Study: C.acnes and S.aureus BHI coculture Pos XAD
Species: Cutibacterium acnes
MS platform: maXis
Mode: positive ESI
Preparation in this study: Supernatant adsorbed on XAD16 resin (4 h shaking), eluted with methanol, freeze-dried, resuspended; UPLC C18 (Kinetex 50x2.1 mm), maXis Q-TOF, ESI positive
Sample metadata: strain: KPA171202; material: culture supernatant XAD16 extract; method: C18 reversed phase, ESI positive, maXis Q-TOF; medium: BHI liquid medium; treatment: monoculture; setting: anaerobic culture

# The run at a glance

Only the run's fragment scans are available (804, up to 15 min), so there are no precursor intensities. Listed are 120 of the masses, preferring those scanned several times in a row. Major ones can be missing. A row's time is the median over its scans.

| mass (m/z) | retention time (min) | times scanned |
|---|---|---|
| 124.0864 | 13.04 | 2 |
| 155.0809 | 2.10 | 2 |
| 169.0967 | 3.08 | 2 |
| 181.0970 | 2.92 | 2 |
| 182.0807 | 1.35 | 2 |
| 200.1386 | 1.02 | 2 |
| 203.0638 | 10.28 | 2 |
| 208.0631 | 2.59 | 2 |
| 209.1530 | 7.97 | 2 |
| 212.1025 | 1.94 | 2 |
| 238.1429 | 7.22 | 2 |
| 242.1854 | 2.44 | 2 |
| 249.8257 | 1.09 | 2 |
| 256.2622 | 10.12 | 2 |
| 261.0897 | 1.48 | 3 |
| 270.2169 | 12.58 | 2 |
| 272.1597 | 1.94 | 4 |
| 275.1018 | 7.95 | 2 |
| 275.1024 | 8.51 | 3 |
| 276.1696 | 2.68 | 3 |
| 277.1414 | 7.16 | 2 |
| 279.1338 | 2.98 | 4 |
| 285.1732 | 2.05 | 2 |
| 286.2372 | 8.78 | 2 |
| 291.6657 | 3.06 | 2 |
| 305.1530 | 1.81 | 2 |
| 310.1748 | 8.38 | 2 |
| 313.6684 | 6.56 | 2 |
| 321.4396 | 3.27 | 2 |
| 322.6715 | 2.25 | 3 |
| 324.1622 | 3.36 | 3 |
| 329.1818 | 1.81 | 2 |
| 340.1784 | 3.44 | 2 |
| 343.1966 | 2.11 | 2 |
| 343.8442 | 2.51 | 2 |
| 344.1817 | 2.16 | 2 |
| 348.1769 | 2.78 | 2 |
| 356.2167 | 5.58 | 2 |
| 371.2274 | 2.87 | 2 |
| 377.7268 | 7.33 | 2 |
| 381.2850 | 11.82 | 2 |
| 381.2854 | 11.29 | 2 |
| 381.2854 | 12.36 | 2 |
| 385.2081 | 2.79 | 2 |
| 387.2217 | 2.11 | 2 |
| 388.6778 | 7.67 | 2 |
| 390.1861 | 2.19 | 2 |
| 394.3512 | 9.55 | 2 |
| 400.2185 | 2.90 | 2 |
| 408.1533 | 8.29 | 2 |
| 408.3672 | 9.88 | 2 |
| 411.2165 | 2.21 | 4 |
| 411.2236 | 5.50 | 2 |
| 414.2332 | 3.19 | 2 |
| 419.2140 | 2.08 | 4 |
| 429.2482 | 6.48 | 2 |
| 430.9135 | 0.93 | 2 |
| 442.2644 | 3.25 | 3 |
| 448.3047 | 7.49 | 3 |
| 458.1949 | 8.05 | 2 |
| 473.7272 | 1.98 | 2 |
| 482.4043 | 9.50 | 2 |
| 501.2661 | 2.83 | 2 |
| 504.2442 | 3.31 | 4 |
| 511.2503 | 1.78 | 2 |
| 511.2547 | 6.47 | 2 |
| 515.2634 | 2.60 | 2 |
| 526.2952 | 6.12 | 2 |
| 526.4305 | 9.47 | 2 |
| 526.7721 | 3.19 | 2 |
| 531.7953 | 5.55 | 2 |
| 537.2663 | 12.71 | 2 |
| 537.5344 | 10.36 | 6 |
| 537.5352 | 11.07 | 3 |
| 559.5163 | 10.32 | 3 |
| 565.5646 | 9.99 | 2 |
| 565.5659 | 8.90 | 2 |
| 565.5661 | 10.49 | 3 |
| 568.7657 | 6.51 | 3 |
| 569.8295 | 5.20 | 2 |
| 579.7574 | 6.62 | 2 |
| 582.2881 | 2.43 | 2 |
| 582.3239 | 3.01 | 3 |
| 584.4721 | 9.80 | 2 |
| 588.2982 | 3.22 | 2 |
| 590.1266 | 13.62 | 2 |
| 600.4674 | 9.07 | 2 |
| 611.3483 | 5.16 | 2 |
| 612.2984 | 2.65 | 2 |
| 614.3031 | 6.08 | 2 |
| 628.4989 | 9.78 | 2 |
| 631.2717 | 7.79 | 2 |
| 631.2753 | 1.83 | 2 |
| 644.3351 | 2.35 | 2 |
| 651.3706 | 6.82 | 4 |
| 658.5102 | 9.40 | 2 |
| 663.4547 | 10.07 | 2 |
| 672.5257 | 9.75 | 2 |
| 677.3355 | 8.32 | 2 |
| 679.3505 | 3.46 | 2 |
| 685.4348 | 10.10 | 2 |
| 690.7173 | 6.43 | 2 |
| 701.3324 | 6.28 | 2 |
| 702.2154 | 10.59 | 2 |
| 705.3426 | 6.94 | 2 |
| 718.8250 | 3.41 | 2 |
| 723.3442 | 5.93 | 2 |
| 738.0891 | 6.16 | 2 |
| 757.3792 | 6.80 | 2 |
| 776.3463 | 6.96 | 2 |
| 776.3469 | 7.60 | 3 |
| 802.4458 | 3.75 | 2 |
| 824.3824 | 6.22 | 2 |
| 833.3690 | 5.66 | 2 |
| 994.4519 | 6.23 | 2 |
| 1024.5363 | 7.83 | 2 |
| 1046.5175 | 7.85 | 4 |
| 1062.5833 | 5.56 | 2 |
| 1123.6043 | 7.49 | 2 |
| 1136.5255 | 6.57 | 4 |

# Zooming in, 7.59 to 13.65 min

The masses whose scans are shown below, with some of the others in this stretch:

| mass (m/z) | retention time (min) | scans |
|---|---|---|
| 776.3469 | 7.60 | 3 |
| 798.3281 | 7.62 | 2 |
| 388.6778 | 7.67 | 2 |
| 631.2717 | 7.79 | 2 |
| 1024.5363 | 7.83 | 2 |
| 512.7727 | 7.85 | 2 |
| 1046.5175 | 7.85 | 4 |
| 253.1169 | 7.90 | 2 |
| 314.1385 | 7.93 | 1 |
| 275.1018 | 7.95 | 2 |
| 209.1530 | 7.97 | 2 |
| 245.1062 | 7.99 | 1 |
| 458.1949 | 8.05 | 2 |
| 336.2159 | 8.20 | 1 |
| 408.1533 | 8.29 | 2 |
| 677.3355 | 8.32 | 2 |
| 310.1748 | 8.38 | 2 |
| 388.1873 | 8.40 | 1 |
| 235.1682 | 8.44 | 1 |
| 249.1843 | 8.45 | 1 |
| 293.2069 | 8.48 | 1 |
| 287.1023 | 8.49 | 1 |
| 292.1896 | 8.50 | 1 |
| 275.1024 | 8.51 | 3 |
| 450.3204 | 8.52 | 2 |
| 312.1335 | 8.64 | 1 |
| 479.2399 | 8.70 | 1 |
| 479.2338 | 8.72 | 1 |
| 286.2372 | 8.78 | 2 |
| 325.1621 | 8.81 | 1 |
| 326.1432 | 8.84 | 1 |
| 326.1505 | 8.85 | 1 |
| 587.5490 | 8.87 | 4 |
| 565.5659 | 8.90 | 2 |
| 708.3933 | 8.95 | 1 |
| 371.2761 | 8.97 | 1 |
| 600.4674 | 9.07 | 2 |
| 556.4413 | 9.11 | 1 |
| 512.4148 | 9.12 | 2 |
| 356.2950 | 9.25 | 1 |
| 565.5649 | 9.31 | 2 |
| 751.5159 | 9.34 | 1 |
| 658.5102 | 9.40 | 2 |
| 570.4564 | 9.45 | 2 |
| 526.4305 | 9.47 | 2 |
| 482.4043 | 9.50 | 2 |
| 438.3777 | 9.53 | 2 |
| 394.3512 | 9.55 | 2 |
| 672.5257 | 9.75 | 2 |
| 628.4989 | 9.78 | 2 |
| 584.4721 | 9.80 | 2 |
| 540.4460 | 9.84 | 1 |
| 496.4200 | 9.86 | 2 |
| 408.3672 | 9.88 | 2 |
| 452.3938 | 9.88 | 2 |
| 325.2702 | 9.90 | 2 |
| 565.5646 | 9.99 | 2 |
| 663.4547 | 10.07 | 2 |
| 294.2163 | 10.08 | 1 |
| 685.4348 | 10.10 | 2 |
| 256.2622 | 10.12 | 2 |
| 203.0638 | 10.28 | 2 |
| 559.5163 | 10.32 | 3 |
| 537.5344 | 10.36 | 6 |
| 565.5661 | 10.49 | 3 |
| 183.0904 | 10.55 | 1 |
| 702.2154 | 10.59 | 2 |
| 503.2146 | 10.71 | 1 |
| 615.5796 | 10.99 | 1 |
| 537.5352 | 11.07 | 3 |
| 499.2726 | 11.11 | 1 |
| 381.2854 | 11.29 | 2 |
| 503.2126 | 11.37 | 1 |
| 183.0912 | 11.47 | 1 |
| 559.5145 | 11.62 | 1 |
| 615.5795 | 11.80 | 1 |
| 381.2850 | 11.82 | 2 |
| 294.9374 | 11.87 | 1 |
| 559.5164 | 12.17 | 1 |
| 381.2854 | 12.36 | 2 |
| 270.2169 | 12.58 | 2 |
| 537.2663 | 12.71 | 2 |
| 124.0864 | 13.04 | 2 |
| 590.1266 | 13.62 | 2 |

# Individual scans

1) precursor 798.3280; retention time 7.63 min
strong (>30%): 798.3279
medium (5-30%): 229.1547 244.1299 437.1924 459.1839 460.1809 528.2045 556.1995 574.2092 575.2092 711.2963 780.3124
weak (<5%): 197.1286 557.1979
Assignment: Ion C35H49N7NaO13+, likely [M+Na]+ of C35H49N7O13; structure open. Class: Polypeptides. Another ion of the same compound would help confirm this.
Peak assignments: 197.1286 = C10H17N2O2+ | 780.3124 = C35H47N7NaO12+ | 798.3279 = C35H49N7NaO13+ (precursor)

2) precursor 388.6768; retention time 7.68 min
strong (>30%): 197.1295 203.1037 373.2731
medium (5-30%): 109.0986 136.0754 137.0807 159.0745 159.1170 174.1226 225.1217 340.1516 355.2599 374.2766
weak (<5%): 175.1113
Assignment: Small ions: 174.1226 C7H16N3O2+, 159.1170 C12H15+. No confident formula. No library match.

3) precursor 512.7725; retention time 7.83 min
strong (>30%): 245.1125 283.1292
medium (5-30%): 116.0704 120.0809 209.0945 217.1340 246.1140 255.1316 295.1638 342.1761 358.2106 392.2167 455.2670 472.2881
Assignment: Small ions: 120.0809 C8H10N+, 116.0704 C5H10NO2+. No confident formula. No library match.

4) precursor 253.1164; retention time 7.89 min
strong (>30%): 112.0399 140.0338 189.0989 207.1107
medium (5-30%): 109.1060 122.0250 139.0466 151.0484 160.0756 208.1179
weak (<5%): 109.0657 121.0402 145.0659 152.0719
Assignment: Mass differences fit CH2O2 to 207.1107. Small ions: 140.0338 C6H6NO3+, 112.0399 C5H6NO2+. No confident formula. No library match.

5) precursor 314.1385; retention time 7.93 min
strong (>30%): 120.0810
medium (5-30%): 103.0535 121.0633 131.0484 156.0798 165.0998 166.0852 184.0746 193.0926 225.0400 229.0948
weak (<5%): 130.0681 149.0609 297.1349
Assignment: Ion C18H20NO4+, likely [M+H]+ of C18H19NO4; structure open. Class: Carboxylic acids and derivatives.
Peak assignments: 103.0535 = C8H7+ | 120.0810 = C8H10N+ | 131.0484 = C9H7O+ | 156.0798 = C11H10N+ | 166.0852 = C9H12NO2+

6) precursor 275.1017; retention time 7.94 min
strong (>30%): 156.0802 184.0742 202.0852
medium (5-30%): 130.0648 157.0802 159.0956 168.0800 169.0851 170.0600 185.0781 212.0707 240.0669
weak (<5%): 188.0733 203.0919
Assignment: Small ions: 156.0802 C11H10N+, 130.0648 C9H8N+. No confident formula. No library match.

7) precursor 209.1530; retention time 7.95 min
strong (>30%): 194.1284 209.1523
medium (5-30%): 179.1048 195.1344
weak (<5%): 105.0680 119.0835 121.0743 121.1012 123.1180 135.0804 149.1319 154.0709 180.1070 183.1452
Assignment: Composition C13H21O2+; not identified further. This scan alone may not settle the call.

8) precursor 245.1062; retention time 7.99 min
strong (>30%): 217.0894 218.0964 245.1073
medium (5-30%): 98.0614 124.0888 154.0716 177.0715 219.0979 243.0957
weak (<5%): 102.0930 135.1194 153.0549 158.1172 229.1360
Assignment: Ion C17H13N2+, likely [M+H]+ of C17H12N2; structure open. This scan alone may not settle the call.
Peak assignments: 217.0894 = C16H11N+• | 218.0964 = C16H12N+ | 245.1073 = C17H13N2+ (precursor)

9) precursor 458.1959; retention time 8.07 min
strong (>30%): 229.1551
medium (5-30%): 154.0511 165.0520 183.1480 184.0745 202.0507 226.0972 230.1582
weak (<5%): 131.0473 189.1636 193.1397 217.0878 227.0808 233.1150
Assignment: Best ion formula, uncertain: C20H32N3O7S+.
Peak assignments: 183.1480 = C10H19N2O+ | 189.1636 = C14H21+ | 202.0507 = C11H8NO3+ | 226.0972 = C13H12N3O+ | 227.0808 = C13H11N2O2+ | 229.1551 = C11H21N2O3+

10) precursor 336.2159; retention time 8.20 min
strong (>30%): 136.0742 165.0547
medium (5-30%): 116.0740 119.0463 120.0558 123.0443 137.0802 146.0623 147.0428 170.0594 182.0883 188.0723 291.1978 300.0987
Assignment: Composition C19H30NO4+; not identified further. This scan alone may not settle the call.

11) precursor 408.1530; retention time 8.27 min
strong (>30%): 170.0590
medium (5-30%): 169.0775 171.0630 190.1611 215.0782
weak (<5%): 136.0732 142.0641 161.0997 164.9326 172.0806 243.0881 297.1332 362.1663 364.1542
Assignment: Ion C22H22N3O5+, likely [M+H]+ of C22H21N3O5; structure open.
Peak assignments: 142.0641 = C10H8N+ | 170.0590 = C11H8NO+

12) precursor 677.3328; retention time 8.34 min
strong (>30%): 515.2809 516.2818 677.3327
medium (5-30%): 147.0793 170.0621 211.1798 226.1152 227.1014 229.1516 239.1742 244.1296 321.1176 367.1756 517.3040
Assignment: Ion C30H54NaO15+, likely [M+Na]+ of C30H54O15; structure open. This scan alone may not settle the call.
Peak assignments: 147.0793 = C10H11O+ | 321.1176 = C13H21O9+ | 367.1756 = C19H27O7+ | 515.2809 = C24H44NaO10+ | 677.3327 = C30H54NaO15+ (precursor)

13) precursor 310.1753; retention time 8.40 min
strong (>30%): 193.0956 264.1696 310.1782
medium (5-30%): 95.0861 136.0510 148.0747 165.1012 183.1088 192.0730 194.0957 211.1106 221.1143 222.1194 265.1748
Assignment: Ion C15H24N3O4+, likely [M+H]+ of C15H23N3O4; structure open. Class: Carboxylic acids and derivatives.
Peak assignments: 95.0861 = C7H11+ | 136.0510 = C6H6N3O+ | 148.0747 = C9H10NO+ | 165.1012 = C9H13N2O+ | 194.0957 = C14H12N+ | 264.1696 = C14H22N3O2+ | 310.1782 = C15H24N3O4+ (precursor)

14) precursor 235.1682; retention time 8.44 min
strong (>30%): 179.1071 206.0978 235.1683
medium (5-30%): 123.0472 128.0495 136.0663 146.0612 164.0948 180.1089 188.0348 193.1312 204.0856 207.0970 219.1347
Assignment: [M+H]+ of C15H22O2: 3,5-Ditert-butyl-4-hydroxybenzaldehyde, CC(C)(C)c1cc(C=O)cc(C(C)(C)C)c1O.

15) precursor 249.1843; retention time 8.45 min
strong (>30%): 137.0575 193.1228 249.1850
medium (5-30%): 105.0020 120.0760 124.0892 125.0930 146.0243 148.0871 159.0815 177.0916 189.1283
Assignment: Best ion formula, uncertain: C16H25O2+. This scan alone may not settle the call.
Peak assignments: 177.0916 = C11H13O2+ | 189.1283 = C13H17O+ | 193.1228 = C12H17O2+ | 249.1850 = C16H25O2+ (precursor)
Chance of each structure for C16H24O2 [M+H]+: 3',5'-Bis(tert-butyl)-4'-hydroxyacetophenone, CC(=O)c1cc(C(C)(C)C)c(O)c(C(C)(C)C)c1: 0.12 | 2,2-dimethyl-6-pentyl-3,4-dihydrochromen-5-ol, CCCCCc1ccc2c(c1O)CCC(C)(C)O2: 0.04 | 2,2,4,5-tetramethyl-8-propyl-3,4-dihydrochromen-7-ol, CCCc1c(O)cc(C)c2c1OC(C)(C)CC2C: 0.03 | none of these: 0.81

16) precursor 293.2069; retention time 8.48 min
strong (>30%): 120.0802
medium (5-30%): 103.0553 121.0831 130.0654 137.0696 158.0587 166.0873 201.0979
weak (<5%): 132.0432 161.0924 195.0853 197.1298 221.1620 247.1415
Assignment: No confident formula. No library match.

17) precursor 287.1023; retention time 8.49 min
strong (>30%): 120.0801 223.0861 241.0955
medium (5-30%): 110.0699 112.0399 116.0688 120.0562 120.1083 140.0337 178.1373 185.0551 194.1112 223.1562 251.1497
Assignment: [M+H]+ of C15H14N2O4; best candidate, uncertain: O=C(NC(Cc1ccccc1)C(=O)O)c1ncccc1O. Class: Carboxylic acids and derivatives.
Peak assignments: 112.0399 = C5H6NO2+ | 120.0562 = C8H8O+• | 120.0801 = C8H10N+ | 140.0337 = C6H6NO3+ | 185.0551 = C7H9N2O4+ | 223.0861 = C14H11N2O+ | 241.0955 = C14H13N2O2+
Chance of each structure for C15H14N2O4 [M+H]+: O=C(NC(Cc1ccccc1)C(=O)O)c1ncccc1O: 0.55 | none of these: 0.45

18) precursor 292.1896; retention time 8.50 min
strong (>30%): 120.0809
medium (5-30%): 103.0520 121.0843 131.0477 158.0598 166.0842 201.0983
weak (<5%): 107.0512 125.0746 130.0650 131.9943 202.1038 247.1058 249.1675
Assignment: Ion C17H26NO3+, likely [M+H]+ of C17H25NO3; structure open. Class: Carboxylic acids and derivatives. This scan alone may not settle the call.
Peak assignments: 120.0809 = C8H10N+ | 158.0598 = C10H8NO+

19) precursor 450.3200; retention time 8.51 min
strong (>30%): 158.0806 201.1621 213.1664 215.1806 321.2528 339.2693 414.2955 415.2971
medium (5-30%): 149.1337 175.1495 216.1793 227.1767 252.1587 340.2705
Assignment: Composition C26H44NO5+; not identified further. This scan alone may not settle the call.

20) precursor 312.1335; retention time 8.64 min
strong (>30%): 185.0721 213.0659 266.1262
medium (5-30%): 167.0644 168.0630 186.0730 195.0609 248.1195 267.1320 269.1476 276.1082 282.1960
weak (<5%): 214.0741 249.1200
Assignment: Composition C17H18N3O3+; not identified further. This scan alone may not settle the call.

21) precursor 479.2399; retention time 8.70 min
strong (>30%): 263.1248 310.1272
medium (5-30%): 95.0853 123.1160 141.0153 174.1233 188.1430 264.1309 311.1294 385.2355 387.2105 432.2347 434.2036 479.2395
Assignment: Small ions: 123.1160 C9H15+, 95.0853 C7H11+. No confident formula. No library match.

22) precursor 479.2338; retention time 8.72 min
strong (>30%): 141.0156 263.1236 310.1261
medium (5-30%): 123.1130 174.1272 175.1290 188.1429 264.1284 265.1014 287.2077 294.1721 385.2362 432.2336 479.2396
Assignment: Best ion formula, uncertain: C22H36N2NaO8+.
Peak assignments: 141.0156 = C4H6NaO4+ | 174.1272 = C12H16N+ | 188.1429 = C13H18N+ | 287.2077 = C16H28N2NaO+ | 294.1721 = C19H22N2O+• | 310.1261 = C13H21NNaO6+ | 479.2396 = C22H36N2NaO8+ (precursor)

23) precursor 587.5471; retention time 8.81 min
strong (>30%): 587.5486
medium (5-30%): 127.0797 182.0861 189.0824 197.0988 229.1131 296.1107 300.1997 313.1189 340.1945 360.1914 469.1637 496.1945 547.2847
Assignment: Composition C36H72N2NaO2+; not identified further. Another ion of the same compound would help confirm this.

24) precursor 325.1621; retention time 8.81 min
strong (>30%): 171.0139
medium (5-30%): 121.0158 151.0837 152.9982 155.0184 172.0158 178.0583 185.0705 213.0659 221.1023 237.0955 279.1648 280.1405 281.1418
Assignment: Mass differences fit CH3NO to 280.1405. No confident formula. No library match.

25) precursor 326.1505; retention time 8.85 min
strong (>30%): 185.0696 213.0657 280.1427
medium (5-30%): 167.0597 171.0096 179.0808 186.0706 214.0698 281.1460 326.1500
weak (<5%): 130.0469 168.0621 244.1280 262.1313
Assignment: Best ion formula, uncertain: C18H20N3O3+. This scan alone may not settle the call.

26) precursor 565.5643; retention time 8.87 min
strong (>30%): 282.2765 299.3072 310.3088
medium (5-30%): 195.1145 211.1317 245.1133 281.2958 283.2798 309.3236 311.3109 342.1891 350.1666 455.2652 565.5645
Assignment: Best ion formula, uncertain: C36H73N2O2+.

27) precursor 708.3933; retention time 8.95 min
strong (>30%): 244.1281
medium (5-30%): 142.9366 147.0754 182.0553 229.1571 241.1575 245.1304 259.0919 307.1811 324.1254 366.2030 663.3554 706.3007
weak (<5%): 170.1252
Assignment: Best ion formula, uncertain: C38H54N5O8+. This scan alone may not settle the call.
Peak assignments: 147.0754 = C5H11N2O3+ | 182.0553 = C7H8N3O3+ | 241.1575 = C17H21O+ | 244.1281 = C10H18N3O4+ | 259.0919 = C10H15N2O6+ | 307.1811 = C20H23N2O+ | 366.2030 = C18H28N3O5+

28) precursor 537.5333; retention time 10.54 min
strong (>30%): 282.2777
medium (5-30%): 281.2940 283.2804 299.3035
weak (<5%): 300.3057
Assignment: Tentatively N-[2-(hexadecanoylamino)ethyl]hexadecanamide, CCCCCCCCCCCCCCCC(=O)NCCNC(=O)CCCCCCCCCCCCCCC or a related isomer (C34H68N2O2, [M+H]+). Class: Fatty Acyls.
Peak assignments: 281.2940 = C18H37N2+ | 282.2777 = C18H36NO+ | 299.3035 = C18H39N2O+

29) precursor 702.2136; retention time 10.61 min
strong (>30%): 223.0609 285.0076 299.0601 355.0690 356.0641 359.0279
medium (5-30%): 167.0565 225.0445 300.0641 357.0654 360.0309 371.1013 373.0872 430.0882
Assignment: Likely siloxane background ion.

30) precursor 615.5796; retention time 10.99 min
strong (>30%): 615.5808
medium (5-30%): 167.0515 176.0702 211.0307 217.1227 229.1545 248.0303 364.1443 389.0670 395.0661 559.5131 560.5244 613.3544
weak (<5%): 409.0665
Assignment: Composition C38H76N2NaO2+; not identified further. Another ion of the same compound would help confirm this.

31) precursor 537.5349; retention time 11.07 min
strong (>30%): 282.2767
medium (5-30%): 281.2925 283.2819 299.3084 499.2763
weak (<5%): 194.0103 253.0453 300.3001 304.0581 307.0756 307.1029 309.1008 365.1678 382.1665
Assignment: Composition C34H69N2O2+; not identified further. This scan alone may not settle the call.

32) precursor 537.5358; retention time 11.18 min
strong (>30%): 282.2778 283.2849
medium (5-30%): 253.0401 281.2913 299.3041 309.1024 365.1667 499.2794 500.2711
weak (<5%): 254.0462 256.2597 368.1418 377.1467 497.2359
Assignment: Likely N-[2-(hexadecanoylamino)ethyl]hexadecanamide, CCCCCCCCCCCCCCCC(=O)NCCNC(=O)CCCCCCCCCCCCCCC or a close isomer (C34H68N2O2, [M+H]+). Class: Fatty Acyls.
Peak assignments: 282.2778 = C18H36NO+ | 299.3041 = C18H39N2O+

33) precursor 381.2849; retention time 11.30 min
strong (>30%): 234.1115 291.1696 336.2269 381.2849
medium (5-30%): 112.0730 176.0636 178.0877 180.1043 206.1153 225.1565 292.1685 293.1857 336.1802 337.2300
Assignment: Mass differences fit C2H7N to 336.2269. No confident formula. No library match.

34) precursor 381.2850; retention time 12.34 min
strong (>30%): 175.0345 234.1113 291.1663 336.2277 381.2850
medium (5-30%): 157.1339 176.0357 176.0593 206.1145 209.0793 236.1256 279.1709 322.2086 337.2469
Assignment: Best ion formula, uncertain: C20H37N4O3+.

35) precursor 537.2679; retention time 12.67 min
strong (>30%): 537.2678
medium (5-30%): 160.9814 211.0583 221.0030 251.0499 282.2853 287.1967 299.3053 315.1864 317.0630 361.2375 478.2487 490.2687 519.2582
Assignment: Mass differences fit H2O to 519.2582, C6H8O6 to 361.2375. No confident formula. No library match.

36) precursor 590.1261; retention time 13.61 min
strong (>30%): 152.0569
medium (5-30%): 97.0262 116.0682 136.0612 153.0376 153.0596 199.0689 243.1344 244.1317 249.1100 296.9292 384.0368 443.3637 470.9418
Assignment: Best ion formula, uncertain: C19H25N7O13P+. This scan alone may not settle the call.
Peak assignments: 152.0569 = C5H6N5O+
Chance of each structure for C19H24N7O13P [M+H]+: N=c1nc(O)c2ncn(C3OC(COP(=O)(O)OC4C(O)C(CO)OC4n4ccc(O)nc4=O)C(O)C3O)c2[nH]1: 0.15 | Nc1nc2c(ncn2C2OC(CO)C(OP(=O)(O)OCC3OC(n4ccc(=O)[nH]c4=O)C(O)C3O)C2O)c(=O)[nH]1: 0.11 | Nc1nc2c(ncn2C2OC(COP(=O)(O)OC3C(CO)OC(n4ccc(=O)[nH]c4=O)C3O)C(O)C2O)c(=O)[nH]1: 0.07 | Nc1nc2c(ncn2C2OC(CO)C(OP(=O)(O)OC3C(CO)OC(n4ccc(=O)[nH]c4=O)C3O)C2O)c(=O)[nH]1: 0.03 | none of these: 0.64

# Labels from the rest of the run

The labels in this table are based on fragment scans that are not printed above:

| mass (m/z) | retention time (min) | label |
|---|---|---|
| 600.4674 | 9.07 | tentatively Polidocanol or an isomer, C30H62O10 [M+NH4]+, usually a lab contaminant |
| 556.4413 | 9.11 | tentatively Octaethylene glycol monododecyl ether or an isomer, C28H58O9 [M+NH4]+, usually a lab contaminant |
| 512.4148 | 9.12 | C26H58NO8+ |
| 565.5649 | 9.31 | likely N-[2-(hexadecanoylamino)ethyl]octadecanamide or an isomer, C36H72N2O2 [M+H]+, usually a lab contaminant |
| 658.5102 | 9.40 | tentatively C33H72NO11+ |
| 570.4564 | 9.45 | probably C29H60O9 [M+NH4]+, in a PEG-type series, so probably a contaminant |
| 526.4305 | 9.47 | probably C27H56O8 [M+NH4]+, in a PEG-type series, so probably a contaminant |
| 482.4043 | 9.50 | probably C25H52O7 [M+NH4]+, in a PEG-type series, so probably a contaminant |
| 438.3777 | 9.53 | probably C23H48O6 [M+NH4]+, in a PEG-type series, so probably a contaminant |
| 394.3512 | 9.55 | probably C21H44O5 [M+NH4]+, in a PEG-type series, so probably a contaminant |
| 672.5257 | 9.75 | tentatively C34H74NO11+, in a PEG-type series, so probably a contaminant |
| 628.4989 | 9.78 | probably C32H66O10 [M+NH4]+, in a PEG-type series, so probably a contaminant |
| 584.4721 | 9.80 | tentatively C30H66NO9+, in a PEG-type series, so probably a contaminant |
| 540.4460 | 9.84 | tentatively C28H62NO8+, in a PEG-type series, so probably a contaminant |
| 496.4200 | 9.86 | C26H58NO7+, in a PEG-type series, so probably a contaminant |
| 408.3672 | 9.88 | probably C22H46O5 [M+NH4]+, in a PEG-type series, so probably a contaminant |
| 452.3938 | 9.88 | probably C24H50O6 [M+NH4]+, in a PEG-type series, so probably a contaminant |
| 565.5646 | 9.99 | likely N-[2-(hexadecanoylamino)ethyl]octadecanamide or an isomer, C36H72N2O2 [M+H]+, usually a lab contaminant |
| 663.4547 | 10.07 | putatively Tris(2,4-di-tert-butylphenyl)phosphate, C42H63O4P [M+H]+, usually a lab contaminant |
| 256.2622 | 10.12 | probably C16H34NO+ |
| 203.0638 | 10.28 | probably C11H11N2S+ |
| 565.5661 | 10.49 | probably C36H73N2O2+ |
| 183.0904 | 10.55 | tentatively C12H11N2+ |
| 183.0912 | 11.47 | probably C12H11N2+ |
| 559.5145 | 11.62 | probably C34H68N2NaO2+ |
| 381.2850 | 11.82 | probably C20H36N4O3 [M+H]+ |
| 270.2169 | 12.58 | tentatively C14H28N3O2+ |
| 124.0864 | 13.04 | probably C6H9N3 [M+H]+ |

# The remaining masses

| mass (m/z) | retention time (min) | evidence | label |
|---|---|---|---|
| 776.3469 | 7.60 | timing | probably [M+H]+ of the molecule that gives 798.3281 (C35H49N7O13) |
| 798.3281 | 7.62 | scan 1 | probably C35H49N7O13 [M+Na]+ |
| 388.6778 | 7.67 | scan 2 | unknown |
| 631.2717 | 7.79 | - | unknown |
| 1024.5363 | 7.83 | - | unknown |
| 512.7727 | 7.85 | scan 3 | unknown |
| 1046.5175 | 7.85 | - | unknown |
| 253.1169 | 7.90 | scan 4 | unknown |
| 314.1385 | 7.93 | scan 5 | probably C18H19NO4 [M+H]+ |
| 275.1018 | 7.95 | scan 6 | unknown |
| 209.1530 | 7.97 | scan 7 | probably C13H21O2+ |
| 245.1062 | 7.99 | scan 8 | probably C17H12N2 [M+H]+ |
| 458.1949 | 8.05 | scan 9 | tentatively C20H32N3O7S+ |
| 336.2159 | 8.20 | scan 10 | probably C19H30NO4+ |
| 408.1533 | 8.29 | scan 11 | probably C22H21N3O5 [M+H]+ |
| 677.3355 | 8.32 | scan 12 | probably C30H54O15 [M+Na]+ |
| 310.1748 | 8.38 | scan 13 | probably C15H23N3O4 [M+H]+ |
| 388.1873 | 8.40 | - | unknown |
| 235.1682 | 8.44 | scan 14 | likely 3,5-Ditert-butyl-4-hydroxybenzaldehyde, C15H22O2 [M+H]+, usually a lab contaminant |
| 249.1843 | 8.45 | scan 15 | tentatively C16H25O2+ |
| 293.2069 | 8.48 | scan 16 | unknown |
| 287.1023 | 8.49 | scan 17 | tentatively O=C(NC(Cc1ccccc1)C(=O)O)c1ncccc1O, C15H14N2O4 [M+H]+ |
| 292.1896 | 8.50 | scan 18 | probably C17H25NO3 [M+H]+ |
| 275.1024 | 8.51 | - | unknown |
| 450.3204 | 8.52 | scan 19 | probably C26H44NO5+ |
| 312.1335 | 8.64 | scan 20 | probably C17H18N3O3+ |
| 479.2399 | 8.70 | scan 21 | unknown |
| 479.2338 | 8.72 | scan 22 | tentatively C22H36N2NaO8+ |
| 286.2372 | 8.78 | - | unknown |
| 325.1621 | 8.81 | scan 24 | unknown |
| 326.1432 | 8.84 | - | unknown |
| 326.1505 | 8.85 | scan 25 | tentatively C18H20N3O3+ |
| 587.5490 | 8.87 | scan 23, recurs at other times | probably C36H72N2NaO2+ (perhaps background, or a peak's tail) |
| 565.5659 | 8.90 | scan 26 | tentatively C36H73N2O2+ |
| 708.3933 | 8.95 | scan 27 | tentatively C38H54N5O8+ |
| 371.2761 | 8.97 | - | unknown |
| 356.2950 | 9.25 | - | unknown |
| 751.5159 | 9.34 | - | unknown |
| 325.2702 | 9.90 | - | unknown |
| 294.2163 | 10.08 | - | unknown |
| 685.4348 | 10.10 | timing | probably [M+Na]+ of the molecule that gives 663.4547 (putatively Tris(2,4-di-tert-butylphenyl)phosphate), usually a lab contaminant |
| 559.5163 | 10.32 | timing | probably [M+Na]+ of the molecule that gives 537.5344 (tentatively N-[2-(hexadecanoylamino)ethyl]hexadecanamide or an isomer), usually a lab contaminant |
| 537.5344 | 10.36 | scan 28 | tentatively N-[2-(hexadecanoylamino)ethyl]hexadecanamide or an isomer, C34H68N2O2 [M+H]+, usually a lab contaminant |
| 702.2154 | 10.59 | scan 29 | probably a siloxane background ion |
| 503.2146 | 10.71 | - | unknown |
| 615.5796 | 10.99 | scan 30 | probably C38H76N2NaO2+ |
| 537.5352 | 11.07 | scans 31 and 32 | likely N-[2-(hexadecanoylamino)ethyl]hexadecanamide or an isomer, C34H68N2O2 [M+H]+, usually a lab contaminant |
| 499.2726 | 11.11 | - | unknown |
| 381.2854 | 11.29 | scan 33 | unknown |
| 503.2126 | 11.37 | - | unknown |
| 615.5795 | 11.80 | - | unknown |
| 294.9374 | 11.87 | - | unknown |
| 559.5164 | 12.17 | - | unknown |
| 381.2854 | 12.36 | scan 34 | tentatively C20H37N4O3+ |
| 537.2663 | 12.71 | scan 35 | unknown |
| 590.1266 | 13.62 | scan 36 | tentatively C19H25N7O13P+ |

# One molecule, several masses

- At 7.62 min, 2 masses probably come from one molecule, C35H49N7O13: 798.3281 [M+Na]+ and 776.3469 [M+H]+.
- At 10.07 min, 2 masses probably come from one molecule, putatively Tris(2,4-di-tert-butylphenyl)phosphate (C42H63O4P), usually a lab contaminant: 663.4547 [M+H]+ and 685.4348 [M+Na]+.
- At 10.36 min, 2 masses probably come from one molecule, tentatively N-[2-(hexadecanoylamino)ethyl]hexadecanamide or an isomer (C34H68N2O2), usually a lab contaminant: 537.5344 [M+H]+ and 559.5163 [M+Na]+.